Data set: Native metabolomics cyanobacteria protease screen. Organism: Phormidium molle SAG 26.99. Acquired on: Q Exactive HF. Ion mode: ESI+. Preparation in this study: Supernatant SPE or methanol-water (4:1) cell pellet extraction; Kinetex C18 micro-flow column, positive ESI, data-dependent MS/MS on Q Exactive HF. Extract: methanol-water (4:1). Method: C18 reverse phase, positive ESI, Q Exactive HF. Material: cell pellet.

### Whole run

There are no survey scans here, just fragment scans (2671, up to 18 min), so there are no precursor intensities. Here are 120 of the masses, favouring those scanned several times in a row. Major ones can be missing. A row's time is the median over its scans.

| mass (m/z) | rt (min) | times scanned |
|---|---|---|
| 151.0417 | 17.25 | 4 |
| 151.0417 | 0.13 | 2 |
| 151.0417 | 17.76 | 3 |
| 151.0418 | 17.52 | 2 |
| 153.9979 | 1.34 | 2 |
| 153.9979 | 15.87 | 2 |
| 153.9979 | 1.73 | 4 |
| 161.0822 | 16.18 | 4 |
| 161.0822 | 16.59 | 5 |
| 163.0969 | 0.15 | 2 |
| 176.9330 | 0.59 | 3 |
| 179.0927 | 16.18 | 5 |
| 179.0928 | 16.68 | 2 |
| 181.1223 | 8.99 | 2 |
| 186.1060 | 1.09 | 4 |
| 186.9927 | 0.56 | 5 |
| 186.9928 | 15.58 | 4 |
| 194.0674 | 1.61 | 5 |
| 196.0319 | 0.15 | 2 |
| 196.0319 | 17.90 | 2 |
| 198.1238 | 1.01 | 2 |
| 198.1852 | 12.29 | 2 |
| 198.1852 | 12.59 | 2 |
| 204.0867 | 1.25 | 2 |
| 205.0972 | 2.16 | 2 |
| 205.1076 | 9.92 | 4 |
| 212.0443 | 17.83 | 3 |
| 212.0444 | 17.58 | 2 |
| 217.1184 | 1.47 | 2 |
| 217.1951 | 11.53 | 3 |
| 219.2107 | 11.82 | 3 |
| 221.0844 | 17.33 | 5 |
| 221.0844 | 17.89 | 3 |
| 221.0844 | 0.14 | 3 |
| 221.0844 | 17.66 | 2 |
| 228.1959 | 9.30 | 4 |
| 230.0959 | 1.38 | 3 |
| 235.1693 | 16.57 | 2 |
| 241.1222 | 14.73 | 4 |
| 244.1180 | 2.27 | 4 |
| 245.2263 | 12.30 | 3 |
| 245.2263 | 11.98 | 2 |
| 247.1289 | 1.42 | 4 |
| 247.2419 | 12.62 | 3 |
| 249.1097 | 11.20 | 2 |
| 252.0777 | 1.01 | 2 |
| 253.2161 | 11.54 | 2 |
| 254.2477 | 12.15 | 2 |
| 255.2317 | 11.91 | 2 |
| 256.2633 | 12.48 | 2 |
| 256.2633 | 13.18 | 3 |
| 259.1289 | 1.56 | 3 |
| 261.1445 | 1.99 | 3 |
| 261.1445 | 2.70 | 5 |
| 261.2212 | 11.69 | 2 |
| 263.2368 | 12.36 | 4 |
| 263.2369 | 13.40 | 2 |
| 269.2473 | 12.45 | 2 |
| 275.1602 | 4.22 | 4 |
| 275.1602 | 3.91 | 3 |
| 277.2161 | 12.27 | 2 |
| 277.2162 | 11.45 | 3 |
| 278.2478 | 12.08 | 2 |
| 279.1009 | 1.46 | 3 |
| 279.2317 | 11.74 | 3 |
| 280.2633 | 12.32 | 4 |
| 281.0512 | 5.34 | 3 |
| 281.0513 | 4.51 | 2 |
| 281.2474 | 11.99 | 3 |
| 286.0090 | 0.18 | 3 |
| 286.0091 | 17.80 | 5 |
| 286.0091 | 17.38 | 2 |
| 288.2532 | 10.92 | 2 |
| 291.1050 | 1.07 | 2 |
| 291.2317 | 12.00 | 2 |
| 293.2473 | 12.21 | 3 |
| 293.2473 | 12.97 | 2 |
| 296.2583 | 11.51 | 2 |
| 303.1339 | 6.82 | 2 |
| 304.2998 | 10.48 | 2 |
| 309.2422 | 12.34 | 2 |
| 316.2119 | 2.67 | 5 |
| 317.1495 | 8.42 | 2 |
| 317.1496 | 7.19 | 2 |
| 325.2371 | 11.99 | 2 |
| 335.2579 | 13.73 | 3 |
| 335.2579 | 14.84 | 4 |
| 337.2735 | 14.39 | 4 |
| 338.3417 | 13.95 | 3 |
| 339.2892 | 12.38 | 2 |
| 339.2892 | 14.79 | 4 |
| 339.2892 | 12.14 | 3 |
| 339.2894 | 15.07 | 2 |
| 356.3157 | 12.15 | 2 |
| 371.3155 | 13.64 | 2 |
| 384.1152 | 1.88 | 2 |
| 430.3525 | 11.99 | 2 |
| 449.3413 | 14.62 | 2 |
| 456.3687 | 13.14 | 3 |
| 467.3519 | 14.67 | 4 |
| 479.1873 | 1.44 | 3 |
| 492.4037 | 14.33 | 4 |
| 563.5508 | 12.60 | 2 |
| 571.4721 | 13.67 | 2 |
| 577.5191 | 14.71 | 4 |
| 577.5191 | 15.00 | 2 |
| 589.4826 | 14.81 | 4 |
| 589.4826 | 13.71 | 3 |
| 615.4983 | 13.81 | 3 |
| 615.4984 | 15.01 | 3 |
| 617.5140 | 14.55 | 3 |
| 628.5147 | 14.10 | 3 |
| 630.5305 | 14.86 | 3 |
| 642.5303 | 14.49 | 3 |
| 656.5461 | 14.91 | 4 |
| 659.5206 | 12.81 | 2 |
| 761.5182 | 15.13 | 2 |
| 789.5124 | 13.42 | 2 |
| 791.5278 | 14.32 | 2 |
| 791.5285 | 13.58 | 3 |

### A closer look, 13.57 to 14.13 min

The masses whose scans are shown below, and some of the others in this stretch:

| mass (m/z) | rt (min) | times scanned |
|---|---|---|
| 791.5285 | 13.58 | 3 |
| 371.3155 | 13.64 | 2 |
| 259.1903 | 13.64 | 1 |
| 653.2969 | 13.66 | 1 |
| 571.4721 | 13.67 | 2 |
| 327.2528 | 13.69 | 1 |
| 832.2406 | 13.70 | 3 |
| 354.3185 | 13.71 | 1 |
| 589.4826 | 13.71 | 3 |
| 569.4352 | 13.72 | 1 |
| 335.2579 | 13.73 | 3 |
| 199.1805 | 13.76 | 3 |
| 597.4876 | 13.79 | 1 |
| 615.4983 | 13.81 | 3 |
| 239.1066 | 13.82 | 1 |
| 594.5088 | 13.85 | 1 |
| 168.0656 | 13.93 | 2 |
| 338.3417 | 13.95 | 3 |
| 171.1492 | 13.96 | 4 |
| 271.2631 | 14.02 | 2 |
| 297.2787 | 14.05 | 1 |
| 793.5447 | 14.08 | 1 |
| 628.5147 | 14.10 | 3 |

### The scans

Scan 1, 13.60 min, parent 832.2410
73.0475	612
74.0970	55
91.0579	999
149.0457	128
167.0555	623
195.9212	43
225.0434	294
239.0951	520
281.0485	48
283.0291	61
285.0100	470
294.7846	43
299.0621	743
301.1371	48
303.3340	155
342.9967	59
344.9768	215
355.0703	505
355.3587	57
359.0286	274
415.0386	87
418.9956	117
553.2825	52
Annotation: Reads as siloxane background ion.

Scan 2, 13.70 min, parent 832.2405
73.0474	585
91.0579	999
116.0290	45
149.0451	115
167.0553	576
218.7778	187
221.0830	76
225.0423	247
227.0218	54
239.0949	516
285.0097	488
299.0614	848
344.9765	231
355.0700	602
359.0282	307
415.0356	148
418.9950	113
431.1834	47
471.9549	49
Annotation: Reads as siloxane background ion.

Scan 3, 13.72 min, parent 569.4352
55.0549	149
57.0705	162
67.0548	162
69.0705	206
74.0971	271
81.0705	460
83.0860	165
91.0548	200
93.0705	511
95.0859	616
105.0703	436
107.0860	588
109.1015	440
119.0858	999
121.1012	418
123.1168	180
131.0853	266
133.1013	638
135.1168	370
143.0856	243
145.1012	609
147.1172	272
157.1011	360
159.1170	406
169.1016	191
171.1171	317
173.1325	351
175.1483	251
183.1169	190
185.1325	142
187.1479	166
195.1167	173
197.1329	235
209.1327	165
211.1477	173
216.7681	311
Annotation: Likely Zeaxanthin, CC(C=CC=C(C)C=CC1=C(C)CC(O)CC1(C)C)=CC=CC=C(C)C=CC=C(C)C=CC1=C(C)CC(O)CC1(C)C or a close isomer (C40H56O2, [M+H]+). Class: Prenol lipids.
Structure candidates for C40H56O2 [M+H]+, most likely first:
43% Zeaxanthin, CC(C=CC=C(C)C=CC1=C(C)CC(O)CC1(C)C)=CC=CC=C(C)C=CC=C(C)C=CC1=C(C)CC(O)CC1(C)C
3% Isozeaxanthin, CC(C=CC=C(C)C=CC1=C(C)C(O)CCC1(C)C)=CC=CC=C(C)C=CC=C(C)C=CC1=C(C)C(O)CCC1(C)C
54% not listed
Peak assignments:
211.1477 = C16H19+
209.1327 = C16H17+
197.1329 = C15H17+
195.1167 = C15H15+
187.1479 = C14H19+
185.1325 = C14H17+
183.1169 = C14H15+
175.1483 = C13H19+
173.1325 = C13H17+
171.1171 = C13H15+
169.1016 = C13H13+
159.1170 = C12H15+
157.1011 = C12H13+
147.1172 = C11H15+
145.1012 = C11H13+
143.0856 = C11H11+
135.1168 = C10H15+
133.1013 = C10H13+
131.0853 = C10H11+
123.1168 = C9H15+
121.1012 = C9H13+
119.0858 = C9H11+
109.1015 = C8H13+
107.0860 = C8H11+
105.0703 = C8H9+
95.0859 = C7H11+
93.0705 = C7H9+
91.0548 = C7H7+
83.0860 = C6H11+
81.0705 = C6H9+
69.0705 = C5H9+
67.0548 = C5H7+
57.0705 = C4H9+
55.0549 = C4H7+

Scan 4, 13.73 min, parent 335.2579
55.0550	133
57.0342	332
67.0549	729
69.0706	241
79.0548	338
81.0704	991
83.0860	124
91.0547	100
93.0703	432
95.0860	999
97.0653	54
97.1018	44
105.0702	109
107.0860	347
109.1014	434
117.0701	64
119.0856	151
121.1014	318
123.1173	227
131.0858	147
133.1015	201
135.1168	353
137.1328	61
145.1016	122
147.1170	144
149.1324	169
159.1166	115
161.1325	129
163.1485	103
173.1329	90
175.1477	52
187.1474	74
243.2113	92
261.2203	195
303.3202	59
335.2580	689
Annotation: Tentatively the lipid MG 18:3 (C21H36O4, [M+H-H2O]+).
Peak assignments:
335.2580 = C21H35O3+ (precursor)
243.2113 = C18H27+ (loss of C3H8O3)
175.1477 = C13H19+ (loss of C8H16O3)
173.1329 = C13H17+ (loss of C8H18O3)
163.1485 = C12H19+ (loss of C9H16O3)
161.1325 = C12H17+ (loss of C9H18O3)
159.1166 = C12H15+ (loss of C9H20O3)
149.1324 = C11H17+ (loss of C10H18O3)
147.1170 = C11H15+ (loss of C10H20O3)
145.1016 = C11H13+ (loss of C10H22O3)
137.1328 = C10H17+ (loss of C11H18O3)
135.1168 = C10H15+
133.1015 = C10H13+
131.0858 = C10H11+
123.1173 = C9H15+
121.1014 = C9H13+
119.0856 = C9H11+
117.0701 = C9H9+
109.1014 = C8H13+
107.0860 = C8H11+
105.0702 = C8H9+
97.1018 = C7H13+
97.0653 = C6H9O+
95.0860 = C7H11+
93.0703 = C7H9+
91.0547 = C7H7+
83.0860 = C6H11+
81.0704 = C6H9+
79.0548 = C6H7+
69.0706 = C5H9+
67.0549 = C5H7+
57.0342 = C3H5O+
55.0550 = C4H7+

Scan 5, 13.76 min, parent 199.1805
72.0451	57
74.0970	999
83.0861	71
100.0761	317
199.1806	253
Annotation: Likely formula C11H22N2O ([M+H]+, ion C11H23N2O+).
Structure candidates for C11H22N2O [M+H]+, most likely first:
20% 3-cyclohexyl-1,1-diethylurea, CCN(CC)C(=O)NC1CCCCC1
80% not listed
Peak assignments:
199.1806 = C11H23N2O+ (precursor)
100.0761 = C5H10NO+ (loss of C6H13N)
83.0861 = C6H11+ (loss of C5H12N2O)
74.0970 = C4H12N+ (loss of C7H11NO)
72.0451 = C3H6NO+ (loss of C8H17N)

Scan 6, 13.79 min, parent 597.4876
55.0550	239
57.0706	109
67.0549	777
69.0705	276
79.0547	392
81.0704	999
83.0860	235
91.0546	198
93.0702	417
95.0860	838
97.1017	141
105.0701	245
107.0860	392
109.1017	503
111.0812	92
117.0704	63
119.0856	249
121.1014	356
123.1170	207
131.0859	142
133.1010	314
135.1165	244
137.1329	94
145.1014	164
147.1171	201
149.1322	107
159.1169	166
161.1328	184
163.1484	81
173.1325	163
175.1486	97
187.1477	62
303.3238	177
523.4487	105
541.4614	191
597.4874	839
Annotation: Ion formula probably C39H65O4+.
Peak assignments:
597.4874 = C39H65O4+ (precursor)
541.4614 = C36H61O3+ (loss of C3H4O)
187.1477 = C14H19+
175.1486 = C13H19+
173.1325 = C13H17+
163.1484 = C12H19+
161.1328 = C12H17+
159.1169 = C12H15+
149.1322 = C11H17+
147.1171 = C11H15+
145.1014 = C11H13+
137.1329 = C10H17+
135.1165 = C10H15+
133.1010 = C10H13+
131.0859 = C10H11+
123.1170 = C9H15+
121.1014 = C9H13+
119.0856 = C9H11+
117.0704 = C9H9+
111.0812 = C7H11O+
109.1017 = C8H13+
107.0860 = C8H11+
105.0701 = C8H9+
97.1017 = C7H13+
95.0860 = C7H11+
93.0702 = C7H9+
91.0546 = C7H7+
83.0860 = C6H11+
81.0704 = C6H9+
79.0547 = C6H7+
69.0705 = C5H9+
67.0549 = C5H7+
57.0706 = C4H9+
55.0550 = C4H7+

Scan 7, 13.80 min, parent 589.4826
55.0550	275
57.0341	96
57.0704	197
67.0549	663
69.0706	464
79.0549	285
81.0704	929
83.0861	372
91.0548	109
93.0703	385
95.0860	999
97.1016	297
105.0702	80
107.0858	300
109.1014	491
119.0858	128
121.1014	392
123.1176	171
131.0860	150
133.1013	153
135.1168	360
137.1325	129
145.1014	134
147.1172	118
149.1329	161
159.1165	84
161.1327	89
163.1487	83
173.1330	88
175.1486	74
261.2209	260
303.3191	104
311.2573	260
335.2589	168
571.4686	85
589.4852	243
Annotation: Ion formula probably C37H65O5+.
Peak assignments:
589.4852 = C37H65O5+ (precursor)
335.2589 = C21H35O3+
175.1486 = C13H19+
173.1330 = C13H17+
163.1487 = C12H19+
161.1327 = C12H17+
159.1165 = C12H15+
149.1329 = C11H17+
147.1172 = C11H15+
145.1014 = C11H13+
137.1325 = C10H17+
135.1168 = C10H15+
133.1013 = C10H13+
131.0860 = C10H11+
123.1176 = C9H15+
121.1014 = C9H13+
119.0858 = C9H11+
109.1014 = C8H13+
107.0858 = C8H11+
105.0702 = C8H9+
97.1016 = C7H13+
95.0860 = C7H11+
93.0703 = C7H9+
91.0548 = C7H7+
83.0861 = C6H11+
81.0704 = C6H9+
79.0549 = C6H7+
69.0706 = C5H9+
67.0549 = C5H7+
57.0704 = C4H9+
57.0341 = C3H5O+
55.0550 = C4H7+

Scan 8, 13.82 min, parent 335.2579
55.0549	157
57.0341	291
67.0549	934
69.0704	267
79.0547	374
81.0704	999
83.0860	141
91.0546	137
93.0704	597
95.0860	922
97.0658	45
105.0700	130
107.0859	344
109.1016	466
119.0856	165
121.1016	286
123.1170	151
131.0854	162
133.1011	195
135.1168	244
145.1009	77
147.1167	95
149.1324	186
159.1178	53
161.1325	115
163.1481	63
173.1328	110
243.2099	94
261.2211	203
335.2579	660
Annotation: Composition C21H35O3+; not identified further.
Peak assignments:
335.2579 = C21H35O3+ (precursor)
261.2211 = C18H29O+ (loss of C3H6O2)
173.1328 = C13H17+ (loss of C8H18O3)
163.1481 = C12H19+ (loss of C9H16O3)
161.1325 = C12H17+ (loss of C9H18O3)
159.1178 = C12H15+ (loss of C9H20O3)
149.1324 = C11H17+ (loss of C10H18O3)
147.1167 = C11H15+ (loss of C10H20O3)
145.1009 = C11H13+ (loss of C10H22O3)
135.1168 = C10H15+
133.1011 = C10H13+
131.0854 = C10H11+
123.1170 = C9H15+
121.1016 = C9H13+
119.0856 = C9H11+
109.1016 = C8H13+
107.0859 = C8H11+
105.0700 = C8H9+
97.0658 = C6H9O+
95.0860 = C7H11+
93.0704 = C7H9+
91.0546 = C7H7+
83.0860 = C6H11+
81.0704 = C6H9+
79.0547 = C6H7+
69.0704 = C5H9+
67.0549 = C5H7+
57.0341 = C3H5O+
55.0549 = C4H7+

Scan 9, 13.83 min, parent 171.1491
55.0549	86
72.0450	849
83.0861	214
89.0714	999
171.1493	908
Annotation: Likely formula C9H18N2O ([M+H]+, ion C9H19N2O+).
Structure candidates for C9H18N2O [M+H]+, most likely first:
28% 3-Cyclohexyl-1,1-dimethylurea, CN(C)C(=O)NC1CCCCC1
72% not listed
Peak assignments:
171.1493 = C9H19N2O+ (precursor)
89.0714 = C3H9N2O+ (loss of C6H10)
83.0861 = C6H11+ (loss of C3H8N2O)
72.0450 = C3H6NO+ (loss of C6H13N)
55.0549 = C4H7+ (loss of C5H12N2O)

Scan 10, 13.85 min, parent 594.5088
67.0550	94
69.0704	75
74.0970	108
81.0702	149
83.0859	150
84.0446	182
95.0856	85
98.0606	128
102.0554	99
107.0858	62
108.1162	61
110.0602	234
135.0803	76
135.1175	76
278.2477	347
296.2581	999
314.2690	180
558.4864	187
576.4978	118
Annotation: Ion formula probably C36H68NO5+.
Peak assignments:
314.2690 = C18H36NO3+
278.2477 = C18H32NO+
135.1175 = C10H15+
135.0803 = C9H11O+
107.0858 = C8H11+
95.0856 = C7H11+
83.0859 = C6H11+
81.0702 = C6H9+
69.0704 = C5H9+
67.0550 = C5H7+

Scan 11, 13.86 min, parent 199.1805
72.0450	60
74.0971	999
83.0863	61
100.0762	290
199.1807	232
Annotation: Likely formula C11H22N2O ([M+H]+, ion C11H23N2O+).
Structure candidates for C11H22N2O [M+H]+, most likely first:
20% 3-cyclohexyl-1,1-diethylurea, CCN(CC)C(=O)NC1CCCCC1
80% not listed
Peak assignments:
199.1807 = C11H23N2O+ (precursor)
100.0762 = C5H10NO+ (loss of C6H13N)
83.0863 = C6H11+ (loss of C5H12N2O)
74.0971 = C4H12N+ (loss of C7H11NO)
72.0450 = C3H6NO+ (loss of C8H17N)

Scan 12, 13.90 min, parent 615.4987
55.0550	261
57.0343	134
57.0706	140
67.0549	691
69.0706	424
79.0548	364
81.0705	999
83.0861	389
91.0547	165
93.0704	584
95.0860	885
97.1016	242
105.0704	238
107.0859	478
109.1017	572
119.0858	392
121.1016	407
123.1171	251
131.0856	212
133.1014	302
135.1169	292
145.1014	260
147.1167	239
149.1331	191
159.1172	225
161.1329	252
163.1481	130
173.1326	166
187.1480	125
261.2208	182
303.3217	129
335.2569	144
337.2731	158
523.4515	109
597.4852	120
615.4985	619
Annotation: Composition C39H67O5+; not identified further. Class: Glycerolipids.
Peak assignments:
615.4985 = C39H67O5+ (precursor)
523.4515 = C36H59O2+ (loss of C3H8O3)
187.1480 = C14H19+
173.1326 = C13H17+
163.1481 = C12H19+
161.1329 = C12H17+
159.1172 = C12H15+
149.1331 = C11H17+
147.1167 = C11H15+
145.1014 = C11H13+
135.1169 = C10H15+
133.1014 = C10H13+
131.0856 = C10H11+
123.1171 = C9H15+
121.1016 = C9H13+
119.0858 = C9H11+
109.1017 = C8H13+
107.0859 = C8H11+
105.0704 = C8H9+
97.1016 = C7H13+
95.0860 = C7H11+
93.0704 = C7H9+
91.0547 = C7H7+
83.0861 = C6H11+
81.0705 = C6H9+
79.0548 = C6H7+
69.0706 = C5H9+
67.0549 = C5H7+
57.0706 = C4H9+
57.0343 = C3H5O+
55.0550 = C4H7+

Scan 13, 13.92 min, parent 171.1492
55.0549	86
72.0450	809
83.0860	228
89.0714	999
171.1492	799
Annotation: Likely formula C9H18N2O ([M+H]+, ion C9H19N2O+).
Structure candidates for C9H18N2O [M+H]+, most likely first:
28% 3-Cyclohexyl-1,1-dimethylurea, CN(C)C(=O)NC1CCCCC1
72% not listed
Peak assignments:
171.1492 = C9H19N2O+ (precursor)
89.0714 = C3H9N2O+ (loss of C6H10)
83.0860 = C6H11+ (loss of C3H8N2O)
72.0450 = C3H6NO+ (loss of C6H13N)
55.0549 = C4H7+ (loss of C5H12N2O)

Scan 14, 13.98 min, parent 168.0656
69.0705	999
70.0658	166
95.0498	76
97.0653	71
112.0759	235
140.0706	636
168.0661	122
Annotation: Composition C8H10NO3+; not identified further.
Peak assignments:
168.0661 = C8H10NO3+ (precursor)
140.0706 = C7H10NO2+ (loss of CO)
112.0759 = C6H10NO+ (loss of C2O2)
97.0653 = C6H9O+ (loss of C2HNO2)
95.0498 = C6H7O+ (loss of C2H3NO2)
70.0658 = C4H8N+ (loss of C4H2O3)
69.0705 = C5H9+ (loss of C3HNO3)

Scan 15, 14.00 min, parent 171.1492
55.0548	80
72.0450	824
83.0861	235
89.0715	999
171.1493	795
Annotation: Likely formula C9H18N2O ([M+H]+, ion C9H19N2O+).
Structure candidates for C9H18N2O [M+H]+, most likely first:
28% 3-Cyclohexyl-1,1-dimethylurea, CN(C)C(=O)NC1CCCCC1
72% not listed
Peak assignments:
171.1493 = C9H19N2O+ (precursor)
89.0715 = C3H9N2O+ (loss of C6H10)
83.0861 = C6H11+ (loss of C3H8N2O)
72.0450 = C3H6NO+ (loss of C6H13N)
55.0548 = C4H7+ (loss of C5H12N2O)

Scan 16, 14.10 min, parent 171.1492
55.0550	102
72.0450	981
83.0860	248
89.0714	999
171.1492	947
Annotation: Likely formula C9H18N2O ([M+H]+, ion C9H19N2O+).
Structure candidates for C9H18N2O [M+H]+, most likely first:
28% 3-Cyclohexyl-1,1-dimethylurea, CN(C)C(=O)NC1CCCCC1
72% not listed
Peak assignments:
171.1492 = C9H19N2O+ (precursor)
89.0714 = C3H9N2O+ (loss of C6H10)
83.0860 = C6H11+ (loss of C3H8N2O)
72.0450 = C3H6NO+ (loss of C6H13N)
55.0550 = C4H7+ (loss of C5H12N2O)

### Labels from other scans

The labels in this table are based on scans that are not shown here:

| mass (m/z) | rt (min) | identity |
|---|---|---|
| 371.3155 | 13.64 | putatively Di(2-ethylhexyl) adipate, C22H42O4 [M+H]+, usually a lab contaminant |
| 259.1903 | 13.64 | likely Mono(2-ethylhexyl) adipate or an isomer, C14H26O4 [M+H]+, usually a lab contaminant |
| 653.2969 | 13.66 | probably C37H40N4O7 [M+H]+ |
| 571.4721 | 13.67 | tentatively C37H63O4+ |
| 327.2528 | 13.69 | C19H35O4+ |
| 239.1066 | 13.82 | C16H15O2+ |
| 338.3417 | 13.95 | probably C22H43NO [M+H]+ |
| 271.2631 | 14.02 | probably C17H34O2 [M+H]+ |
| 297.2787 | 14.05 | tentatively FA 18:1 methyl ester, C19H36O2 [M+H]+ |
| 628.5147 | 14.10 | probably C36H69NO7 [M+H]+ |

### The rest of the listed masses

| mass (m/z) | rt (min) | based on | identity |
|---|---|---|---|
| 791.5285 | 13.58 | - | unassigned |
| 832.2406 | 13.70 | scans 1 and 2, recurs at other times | probably a siloxane background ion (perhaps background, or a peak's tail) |
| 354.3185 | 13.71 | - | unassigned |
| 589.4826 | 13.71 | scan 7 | tentatively C37H65O5+ |
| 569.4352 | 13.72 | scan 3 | likely Zeaxanthin or an isomer, C40H56O2 [M+H]+ |
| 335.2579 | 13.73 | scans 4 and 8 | tentatively MG 18:3, C21H36O4 [M+H-H2O]+ |
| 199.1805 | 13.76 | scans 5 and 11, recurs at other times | probably C11H22N2O [M+H]+ (perhaps background, or a peak's tail) |
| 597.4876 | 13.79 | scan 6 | tentatively C39H65O4+ |
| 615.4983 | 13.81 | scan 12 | C39H67O5+ |
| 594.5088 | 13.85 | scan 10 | tentatively C36H68NO5+ |
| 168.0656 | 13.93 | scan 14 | C8H10NO3+ |
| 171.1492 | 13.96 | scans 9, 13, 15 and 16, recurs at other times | probably C9H18N2O [M+H]+ (perhaps background, or a peak's tail) |
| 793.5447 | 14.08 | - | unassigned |